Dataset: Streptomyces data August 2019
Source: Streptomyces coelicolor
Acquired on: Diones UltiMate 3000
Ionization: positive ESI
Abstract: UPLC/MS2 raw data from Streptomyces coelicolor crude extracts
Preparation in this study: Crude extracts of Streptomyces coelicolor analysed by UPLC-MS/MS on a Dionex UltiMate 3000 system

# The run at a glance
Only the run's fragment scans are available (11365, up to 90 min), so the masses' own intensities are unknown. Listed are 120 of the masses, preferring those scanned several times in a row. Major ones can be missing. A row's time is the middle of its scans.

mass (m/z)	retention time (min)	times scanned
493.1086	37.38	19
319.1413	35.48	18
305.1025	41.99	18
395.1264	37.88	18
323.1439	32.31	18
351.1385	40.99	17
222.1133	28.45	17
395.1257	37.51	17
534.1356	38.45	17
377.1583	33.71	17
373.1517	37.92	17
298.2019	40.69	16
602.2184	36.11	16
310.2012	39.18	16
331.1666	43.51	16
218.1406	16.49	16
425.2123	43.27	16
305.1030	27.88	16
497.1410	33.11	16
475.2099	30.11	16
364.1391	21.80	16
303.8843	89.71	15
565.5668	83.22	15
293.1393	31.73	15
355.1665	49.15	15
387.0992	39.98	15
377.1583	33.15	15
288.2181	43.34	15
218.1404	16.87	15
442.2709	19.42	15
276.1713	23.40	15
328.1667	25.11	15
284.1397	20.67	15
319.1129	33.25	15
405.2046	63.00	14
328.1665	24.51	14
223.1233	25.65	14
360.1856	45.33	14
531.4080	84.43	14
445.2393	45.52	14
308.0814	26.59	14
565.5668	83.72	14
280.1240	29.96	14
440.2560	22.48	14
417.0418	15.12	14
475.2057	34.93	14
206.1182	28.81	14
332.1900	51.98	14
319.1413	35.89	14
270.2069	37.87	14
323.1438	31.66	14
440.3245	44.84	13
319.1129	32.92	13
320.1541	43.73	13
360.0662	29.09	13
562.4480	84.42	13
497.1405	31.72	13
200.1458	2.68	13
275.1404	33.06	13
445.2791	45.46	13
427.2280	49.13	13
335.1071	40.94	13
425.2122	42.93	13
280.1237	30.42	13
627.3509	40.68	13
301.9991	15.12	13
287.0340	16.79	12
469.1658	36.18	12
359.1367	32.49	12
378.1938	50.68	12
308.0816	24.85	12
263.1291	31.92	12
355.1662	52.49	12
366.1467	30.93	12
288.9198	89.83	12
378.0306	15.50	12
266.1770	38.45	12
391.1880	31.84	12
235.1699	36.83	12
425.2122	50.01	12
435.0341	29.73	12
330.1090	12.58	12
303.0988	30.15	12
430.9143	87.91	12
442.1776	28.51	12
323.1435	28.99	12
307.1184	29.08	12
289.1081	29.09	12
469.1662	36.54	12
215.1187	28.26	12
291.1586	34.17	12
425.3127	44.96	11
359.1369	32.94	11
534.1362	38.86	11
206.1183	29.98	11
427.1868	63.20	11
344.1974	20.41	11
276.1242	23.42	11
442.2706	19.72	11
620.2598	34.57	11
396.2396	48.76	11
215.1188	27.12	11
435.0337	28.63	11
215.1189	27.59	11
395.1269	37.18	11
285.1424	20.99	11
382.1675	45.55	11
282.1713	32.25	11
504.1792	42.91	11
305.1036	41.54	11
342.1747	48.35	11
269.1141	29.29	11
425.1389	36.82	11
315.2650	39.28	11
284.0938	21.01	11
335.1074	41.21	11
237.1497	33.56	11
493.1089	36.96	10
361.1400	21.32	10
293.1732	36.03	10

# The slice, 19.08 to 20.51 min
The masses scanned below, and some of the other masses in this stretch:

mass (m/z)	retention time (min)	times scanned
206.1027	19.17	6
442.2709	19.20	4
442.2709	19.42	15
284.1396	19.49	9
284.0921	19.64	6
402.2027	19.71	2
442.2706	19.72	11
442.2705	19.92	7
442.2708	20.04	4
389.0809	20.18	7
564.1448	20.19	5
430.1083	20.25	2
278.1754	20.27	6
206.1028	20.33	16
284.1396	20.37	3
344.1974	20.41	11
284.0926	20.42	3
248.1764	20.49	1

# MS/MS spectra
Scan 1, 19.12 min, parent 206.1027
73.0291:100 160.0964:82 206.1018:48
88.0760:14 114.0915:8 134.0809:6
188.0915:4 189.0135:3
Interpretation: Likely formula C8H15NO5 ([M+H]+, ion C8H16NO5+).
Possible structures for C8H15NO5 [M+H]+ (probability):
O=COCCN(CCO)CCOC=O (in silico): 12%
something else: 88%
Peak formulas, by exact mass:
73.0291: C3H5O2+
88.0760: C4H10NO+
114.0915: C6H12NO+ loss of C2H4O4
134.0809: C5H12NO3+ loss of C3H4O2
160.0964: C7H14NO3+ loss of CH2O2
206.1018: C8H16NO5+ (precursor)

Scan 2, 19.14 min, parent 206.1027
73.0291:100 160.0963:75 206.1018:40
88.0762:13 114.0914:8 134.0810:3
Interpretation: Likely formula C8H15NO5 ([M+H]+, ion C8H16NO5+). Likely class: Carboxylic acids and derivatives.
Possible structures for C8H15NO5 [M+H]+ (probability):
O=COCCN(CCO)CCOC=O (in silico): 12%
something else: 88%
Peak formulas, by exact mass:
73.0291: C3H5O2+
88.0762: C4H10NO+
114.0914: C6H12NO+ loss of C2H4O4
160.0963: C7H14NO3+ loss of CH2O2
206.1018: C8H16NO5+ (precursor)

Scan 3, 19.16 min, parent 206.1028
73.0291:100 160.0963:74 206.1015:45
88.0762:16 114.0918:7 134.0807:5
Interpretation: Likely formula C8H15NO5 ([M+H]+, ion C8H16NO5+). Likely class: Carboxylic acids and derivatives.
Possible structures for C8H15NO5 [M+H]+ (probability):
O=COCCN(CCO)CCOC=O (in silico): 12%
something else: 88%
Peak formulas, by exact mass:
73.0291: C3H5O2+
88.0762: C4H10NO+
114.0918: C6H12NO+ loss of C2H4O4
134.0807: C5H12NO3+ loss of C3H4O2
160.0963: C7H14NO3+ loss of CH2O2
206.1015: C8H16NO5+ (precursor)

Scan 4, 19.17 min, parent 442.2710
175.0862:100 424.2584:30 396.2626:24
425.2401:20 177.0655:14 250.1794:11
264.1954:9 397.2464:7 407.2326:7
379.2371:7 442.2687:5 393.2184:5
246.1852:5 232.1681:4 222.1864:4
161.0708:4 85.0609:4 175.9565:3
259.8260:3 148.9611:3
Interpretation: Ion formula C25H36N3O4+; adduct and structure open.
Peak formulas, by exact mass:
161.0708: C9H9N2O+
175.0862: C10H11N2O+
177.0655: C9H9N2O2+
222.1864: C14H24NO+
232.1681: C15H22NO+
246.1852: C16H24NO+
250.1794: C15H24NO2+
264.1954: C16H26NO2+
379.2371: C24H31N2O2+ loss of CH5NO2
393.2184: C24H29N2O3+
396.2626: C24H34N3O2+ loss of CH2O2
397.2464: C24H33N2O3+ loss of CH3NO
407.2326: C25H31N2O3+ loss of H2O + NH3
424.2584: C25H34N3O3+ loss of H2O
425.2401: C25H33N2O4+ loss of NH3
442.2687: C25H36N3O4+ (precursor)

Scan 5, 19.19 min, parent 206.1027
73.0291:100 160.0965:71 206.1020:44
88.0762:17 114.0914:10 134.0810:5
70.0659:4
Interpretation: Likely formula C8H15NO5 ([M+H]+, ion C8H16NO5+).
Possible structures for C8H15NO5 [M+H]+ (probability):
O=COCCN(CCO)CCOC=O (in silico): 12%
something else: 88%
Peak formulas, by exact mass:
73.0291: C3H5O2+
88.0762: C4H10NO+
114.0914: C6H12NO+ loss of C2H4O4
134.0810: C5H12NO3+ loss of C3H4O2
160.0965: C7H14NO3+ loss of CH2O2
206.1020: C8H16NO5+ (precursor)

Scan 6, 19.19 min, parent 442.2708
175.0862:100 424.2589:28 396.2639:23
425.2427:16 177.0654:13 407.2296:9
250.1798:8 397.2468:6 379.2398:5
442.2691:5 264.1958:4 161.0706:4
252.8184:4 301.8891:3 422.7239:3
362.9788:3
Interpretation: Ion formula C25H36N3O4+; adduct and structure open.
Peak formulas, by exact mass:
161.0706: C9H9N2O+
175.0862: C10H11N2O+
177.0654: C9H9N2O2+
250.1798: C15H24NO2+
264.1958: C16H26NO2+
379.2398: C24H31N2O2+ loss of CH5NO2
396.2639: C24H34N3O2+ loss of CH2O2
397.2468: C24H33N2O3+ loss of CH3NO
407.2296: C25H31N2O3+ loss of H2O + NH3
424.2589: C25H34N3O3+ loss of H2O
425.2427: C25H33N2O4+ loss of NH3
442.2691: C25H36N3O4+ (precursor)

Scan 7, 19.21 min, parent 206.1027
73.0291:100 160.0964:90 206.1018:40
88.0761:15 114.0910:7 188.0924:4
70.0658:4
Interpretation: Likely formula C8H15NO5 ([M+H]+, ion C8H16NO5+). Likely class: Carboxylic acids and derivatives.
Possible structures for C8H15NO5 [M+H]+ (probability):
O=COCCN(CCO)CCOC=O (in silico): 12%
something else: 88%
Peak formulas, by exact mass:
73.0291: C3H5O2+
88.0761: C4H10NO+
114.0910: C6H12NO+ loss of C2H4O4
160.0964: C7H14NO3+ loss of CH2O2
206.1018: C8H16NO5+ (precursor)

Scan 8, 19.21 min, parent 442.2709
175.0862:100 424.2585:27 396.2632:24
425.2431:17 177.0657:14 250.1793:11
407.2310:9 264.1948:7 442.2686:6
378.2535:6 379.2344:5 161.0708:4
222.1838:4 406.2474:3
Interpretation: Ion formula C25H36N3O4+; adduct and structure open.
Peak formulas, by exact mass:
161.0708: C9H9N2O+
175.0862: C10H11N2O+
177.0657: C9H9N2O2+
250.1793: C15H24NO2+
264.1948: C16H26NO2+
378.2535: C24H32N3O+ loss of CH2O2 + H2O
379.2344: C24H31N2O2+ loss of CH5NO2
396.2632: C24H34N3O2+ loss of CH2O2
407.2310: C25H31N2O3+ loss of H2O + NH3
424.2585: C25H34N3O3+ loss of H2O
425.2431: C25H33N2O4+ loss of NH3
442.2686: C25H36N3O4+ (precursor)

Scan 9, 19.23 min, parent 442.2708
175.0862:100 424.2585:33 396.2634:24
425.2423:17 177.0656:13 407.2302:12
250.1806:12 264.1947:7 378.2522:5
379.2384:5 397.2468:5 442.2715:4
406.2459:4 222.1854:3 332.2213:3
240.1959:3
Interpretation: Ion formula C25H36N3O4+; adduct and structure open.
Peak formulas, by exact mass:
175.0862: C10H11N2O+
177.0656: C9H9N2O2+
250.1806: C15H24NO2+
264.1947: C16H26NO2+
378.2522: C24H32N3O+ loss of CH2O2 + H2O
379.2384: C24H31N2O2+ loss of CH5NO2
396.2634: C24H34N3O2+ loss of CH2O2
397.2468: C24H33N2O3+ loss of CH3NO
407.2302: C25H31N2O3+ loss of H2O + NH3
424.2585: C25H34N3O3+ loss of H2O
425.2423: C25H33N2O4+ loss of NH3
442.2715: C25H36N3O4+ (precursor)

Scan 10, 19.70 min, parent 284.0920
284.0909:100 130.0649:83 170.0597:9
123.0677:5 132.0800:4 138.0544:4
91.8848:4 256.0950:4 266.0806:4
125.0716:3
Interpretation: Tentative composition C16H14NO4+.
Peak formulas, by exact mass:
130.0649: C9H8N+
132.0800: C9H10N+
138.0544: C7H8NO2+
170.0597: C11H8NO+
256.0950: C15H14NO3+ loss of CO
266.0806: C16H12NO3+ loss of H2O
284.0909: C16H14NO4+ (precursor)

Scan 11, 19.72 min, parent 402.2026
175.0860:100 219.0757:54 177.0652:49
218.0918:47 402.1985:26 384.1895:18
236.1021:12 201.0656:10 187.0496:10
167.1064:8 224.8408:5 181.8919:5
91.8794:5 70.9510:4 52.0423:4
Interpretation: Tentative composition C21H28N3O5+.
Peak formulas, by exact mass:
167.1064: C10H15O2+
175.0860: C10H11N2O+
177.0652: C9H9N2O2+
187.0496: C10H7N2O2+
201.0656: C11H9N2O2+
218.0918: C11H12N3O2+
219.0757: C11H11N2O3+
236.1021: C11H14N3O3+
384.1895: C21H26N3O4+ loss of H2O
402.1985: C21H28N3O5+ (precursor)

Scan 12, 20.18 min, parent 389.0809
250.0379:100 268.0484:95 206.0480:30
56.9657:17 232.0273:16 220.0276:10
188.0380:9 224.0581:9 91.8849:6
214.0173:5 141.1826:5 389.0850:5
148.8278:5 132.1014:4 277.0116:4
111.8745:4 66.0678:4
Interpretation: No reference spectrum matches. Ranked ion formulas (unconfirmed): C18H17N2O6S+ 0.26.

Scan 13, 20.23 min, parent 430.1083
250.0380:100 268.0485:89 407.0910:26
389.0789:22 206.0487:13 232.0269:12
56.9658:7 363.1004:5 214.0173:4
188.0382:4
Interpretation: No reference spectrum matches. Ranked ion formulas (unconfirmed): C20H20N3O6S+ 0.21.

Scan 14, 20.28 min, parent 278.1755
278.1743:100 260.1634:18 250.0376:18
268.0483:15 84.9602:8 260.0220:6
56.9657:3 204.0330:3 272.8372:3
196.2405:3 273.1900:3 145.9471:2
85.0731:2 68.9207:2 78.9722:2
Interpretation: Likely formula C16H23NO3 ([M+H]+, ion C16H24NO3+).

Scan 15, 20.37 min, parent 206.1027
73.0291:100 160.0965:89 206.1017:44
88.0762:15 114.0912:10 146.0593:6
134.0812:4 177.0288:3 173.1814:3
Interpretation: Likely formula C8H15NO5 ([M+H]+, ion C8H16NO5+). Likely class: Carboxylic acids and derivatives.
Possible structures for C8H15NO5 [M+H]+ (probability):
O=COCCN(CCO)CCOC=O (in silico): 12%
something else: 88%
Peak formulas, by exact mass:
73.0291: C3H5O2+
88.0762: C4H10NO+
114.0912: C6H12NO+ loss of C2H4O4
160.0965: C7H14NO3+ loss of CH2O2
206.1017: C8H16NO5+ (precursor)

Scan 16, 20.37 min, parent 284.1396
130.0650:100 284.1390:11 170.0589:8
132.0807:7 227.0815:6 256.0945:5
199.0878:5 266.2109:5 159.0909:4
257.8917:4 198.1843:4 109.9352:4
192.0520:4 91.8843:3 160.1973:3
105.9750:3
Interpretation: cyclo(L-Trp-L-Pro), O=C1NC(Cc2c[nH]c3ccccc23)C(=O)N2CCCC12 or a close isomer (C16H17N3O2, [M+H]+). Likely class: Carboxylic acids and derivatives.
Peak formulas, by exact mass:
130.0650: C9H8N+
132.0807: C9H10N+
159.0909: C10H11N2+
170.0589: C11H8NO+
199.0878: C12H11N2O+ loss of C4H7NO
227.0815: C13H11N2O2+ loss of C3H7N
284.1390: C16H18N3O2+ (precursor)

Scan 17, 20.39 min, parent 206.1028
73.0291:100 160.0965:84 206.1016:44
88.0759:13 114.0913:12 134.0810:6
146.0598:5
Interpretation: Likely formula C8H15NO5 ([M+H]+, ion C8H16NO5+). Likely class: Carboxylic acids and derivatives.
Possible structures for C8H15NO5 [M+H]+ (probability):
O=COCCN(CCO)CCOC=O (in silico): 12%
something else: 88%
Peak formulas, by exact mass:
73.0291: C3H5O2+
88.0759: C4H10NO+
114.0913: C6H12NO+ loss of C2H4O4
134.0810: C5H12NO3+ loss of C3H4O2
160.0965: C7H14NO3+ loss of CH2O2
206.1016: C8H16NO5+ (precursor)

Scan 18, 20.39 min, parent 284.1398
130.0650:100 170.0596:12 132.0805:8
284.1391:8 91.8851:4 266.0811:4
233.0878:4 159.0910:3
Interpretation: cyclo(L-Trp-L-Pro), O=C1NC(Cc2c[nH]c3ccccc23)C(=O)N2CCCC12 or a close isomer (C16H17N3O2, [M+H]+).
Peak formulas, by exact mass:
130.0650: C9H8N+
132.0805: C9H10N+
170.0596: C11H8NO+
284.1391: C16H18N3O2+ (precursor)

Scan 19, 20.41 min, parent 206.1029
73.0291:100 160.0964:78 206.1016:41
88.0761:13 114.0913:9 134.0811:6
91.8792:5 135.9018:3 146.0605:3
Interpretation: Likely formula C8H15NO5 ([M+H]+, ion C8H16NO5+). Likely class: Carboxylic acids and derivatives.
Possible structures for C8H15NO5 [M+H]+ (probability):
O=COCCN(CCO)CCOC=O (in silico): 12%
something else: 88%
Peak formulas, by exact mass:
73.0291: C3H5O2+
88.0761: C4H10NO+
114.0913: C6H12NO+ loss of C2H4O4
134.0811: C5H12NO3+ loss of C3H4O2
160.0964: C7H14NO3+ loss of CH2O2
206.1016: C8H16NO5+ (precursor)

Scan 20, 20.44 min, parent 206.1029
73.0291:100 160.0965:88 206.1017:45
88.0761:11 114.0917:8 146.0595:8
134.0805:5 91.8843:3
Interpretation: Likely formula C8H15NO5 ([M+H]+, ion C8H16NO5+).
Possible structures for C8H15NO5 [M+H]+ (probability):
O=COCCN(CCO)CCOC=O (in silico): 12%
something else: 88%
Peak formulas, by exact mass:
73.0291: C3H5O2+
88.0761: C4H10NO+
114.0917: C6H12NO+ loss of C2H4O4
134.0805: C5H12NO3+ loss of C3H4O2
160.0965: C7H14NO3+ loss of CH2O2
206.1017: C8H16NO5+ (precursor)

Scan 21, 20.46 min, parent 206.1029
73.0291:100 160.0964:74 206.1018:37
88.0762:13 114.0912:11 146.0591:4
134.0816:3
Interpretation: Likely formula C8H15NO5 ([M+H]+, ion C8H16NO5+). Likely class: Carboxylic acids and derivatives.
Possible structures for C8H15NO5 [M+H]+ (probability):
O=COCCN(CCO)CCOC=O (in silico): 12%
something else: 88%
Peak formulas, by exact mass:
73.0291: C3H5O2+
88.0762: C4H10NO+
114.0912: C6H12NO+ loss of C2H4O4
160.0964: C7H14NO3+ loss of CH2O2
206.1018: C8H16NO5+ (precursor)

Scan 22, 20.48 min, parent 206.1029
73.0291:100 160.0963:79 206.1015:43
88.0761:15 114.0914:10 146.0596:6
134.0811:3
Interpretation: Likely formula C8H15NO5 ([M+H]+, ion C8H16NO5+).
Possible structures for C8H15NO5 [M+H]+ (probability):
O=COCCN(CCO)CCOC=O (in silico): 12%
something else: 88%
Peak formulas, by exact mass:
73.0291: C3H5O2+
88.0761: C4H10NO+
114.0914: C6H12NO+ loss of C2H4O4
160.0963: C7H14NO3+ loss of CH2O2
206.1015: C8H16NO5+ (precursor)

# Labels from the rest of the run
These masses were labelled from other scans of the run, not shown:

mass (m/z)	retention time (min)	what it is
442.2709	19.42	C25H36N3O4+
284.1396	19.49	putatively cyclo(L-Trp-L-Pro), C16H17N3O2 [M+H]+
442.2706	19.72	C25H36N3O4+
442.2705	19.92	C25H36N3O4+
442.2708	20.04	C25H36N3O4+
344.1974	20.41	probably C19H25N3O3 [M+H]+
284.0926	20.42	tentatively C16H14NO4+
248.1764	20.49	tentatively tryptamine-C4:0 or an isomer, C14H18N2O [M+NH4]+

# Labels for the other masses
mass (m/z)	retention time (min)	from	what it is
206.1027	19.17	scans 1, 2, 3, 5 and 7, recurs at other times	probably C8H15NO5 [M+H]+ (perhaps background, or a peak's tail)
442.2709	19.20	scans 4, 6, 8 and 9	C25H36N3O4+
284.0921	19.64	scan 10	tentatively C16H14NO4+
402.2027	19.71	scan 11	tentatively C21H28N3O5+
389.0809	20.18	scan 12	not assigned
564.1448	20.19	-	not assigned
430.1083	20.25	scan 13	not assigned
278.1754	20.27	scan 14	probably C16H23NO3 [M+H]+
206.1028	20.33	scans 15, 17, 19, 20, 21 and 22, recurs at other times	probably C8H15NO5 [M+H]+ (perhaps background, or a peak's tail)
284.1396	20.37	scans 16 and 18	cyclo(L-Trp-L-Pro) or an isomer, C16H17N3O2 [M+H]+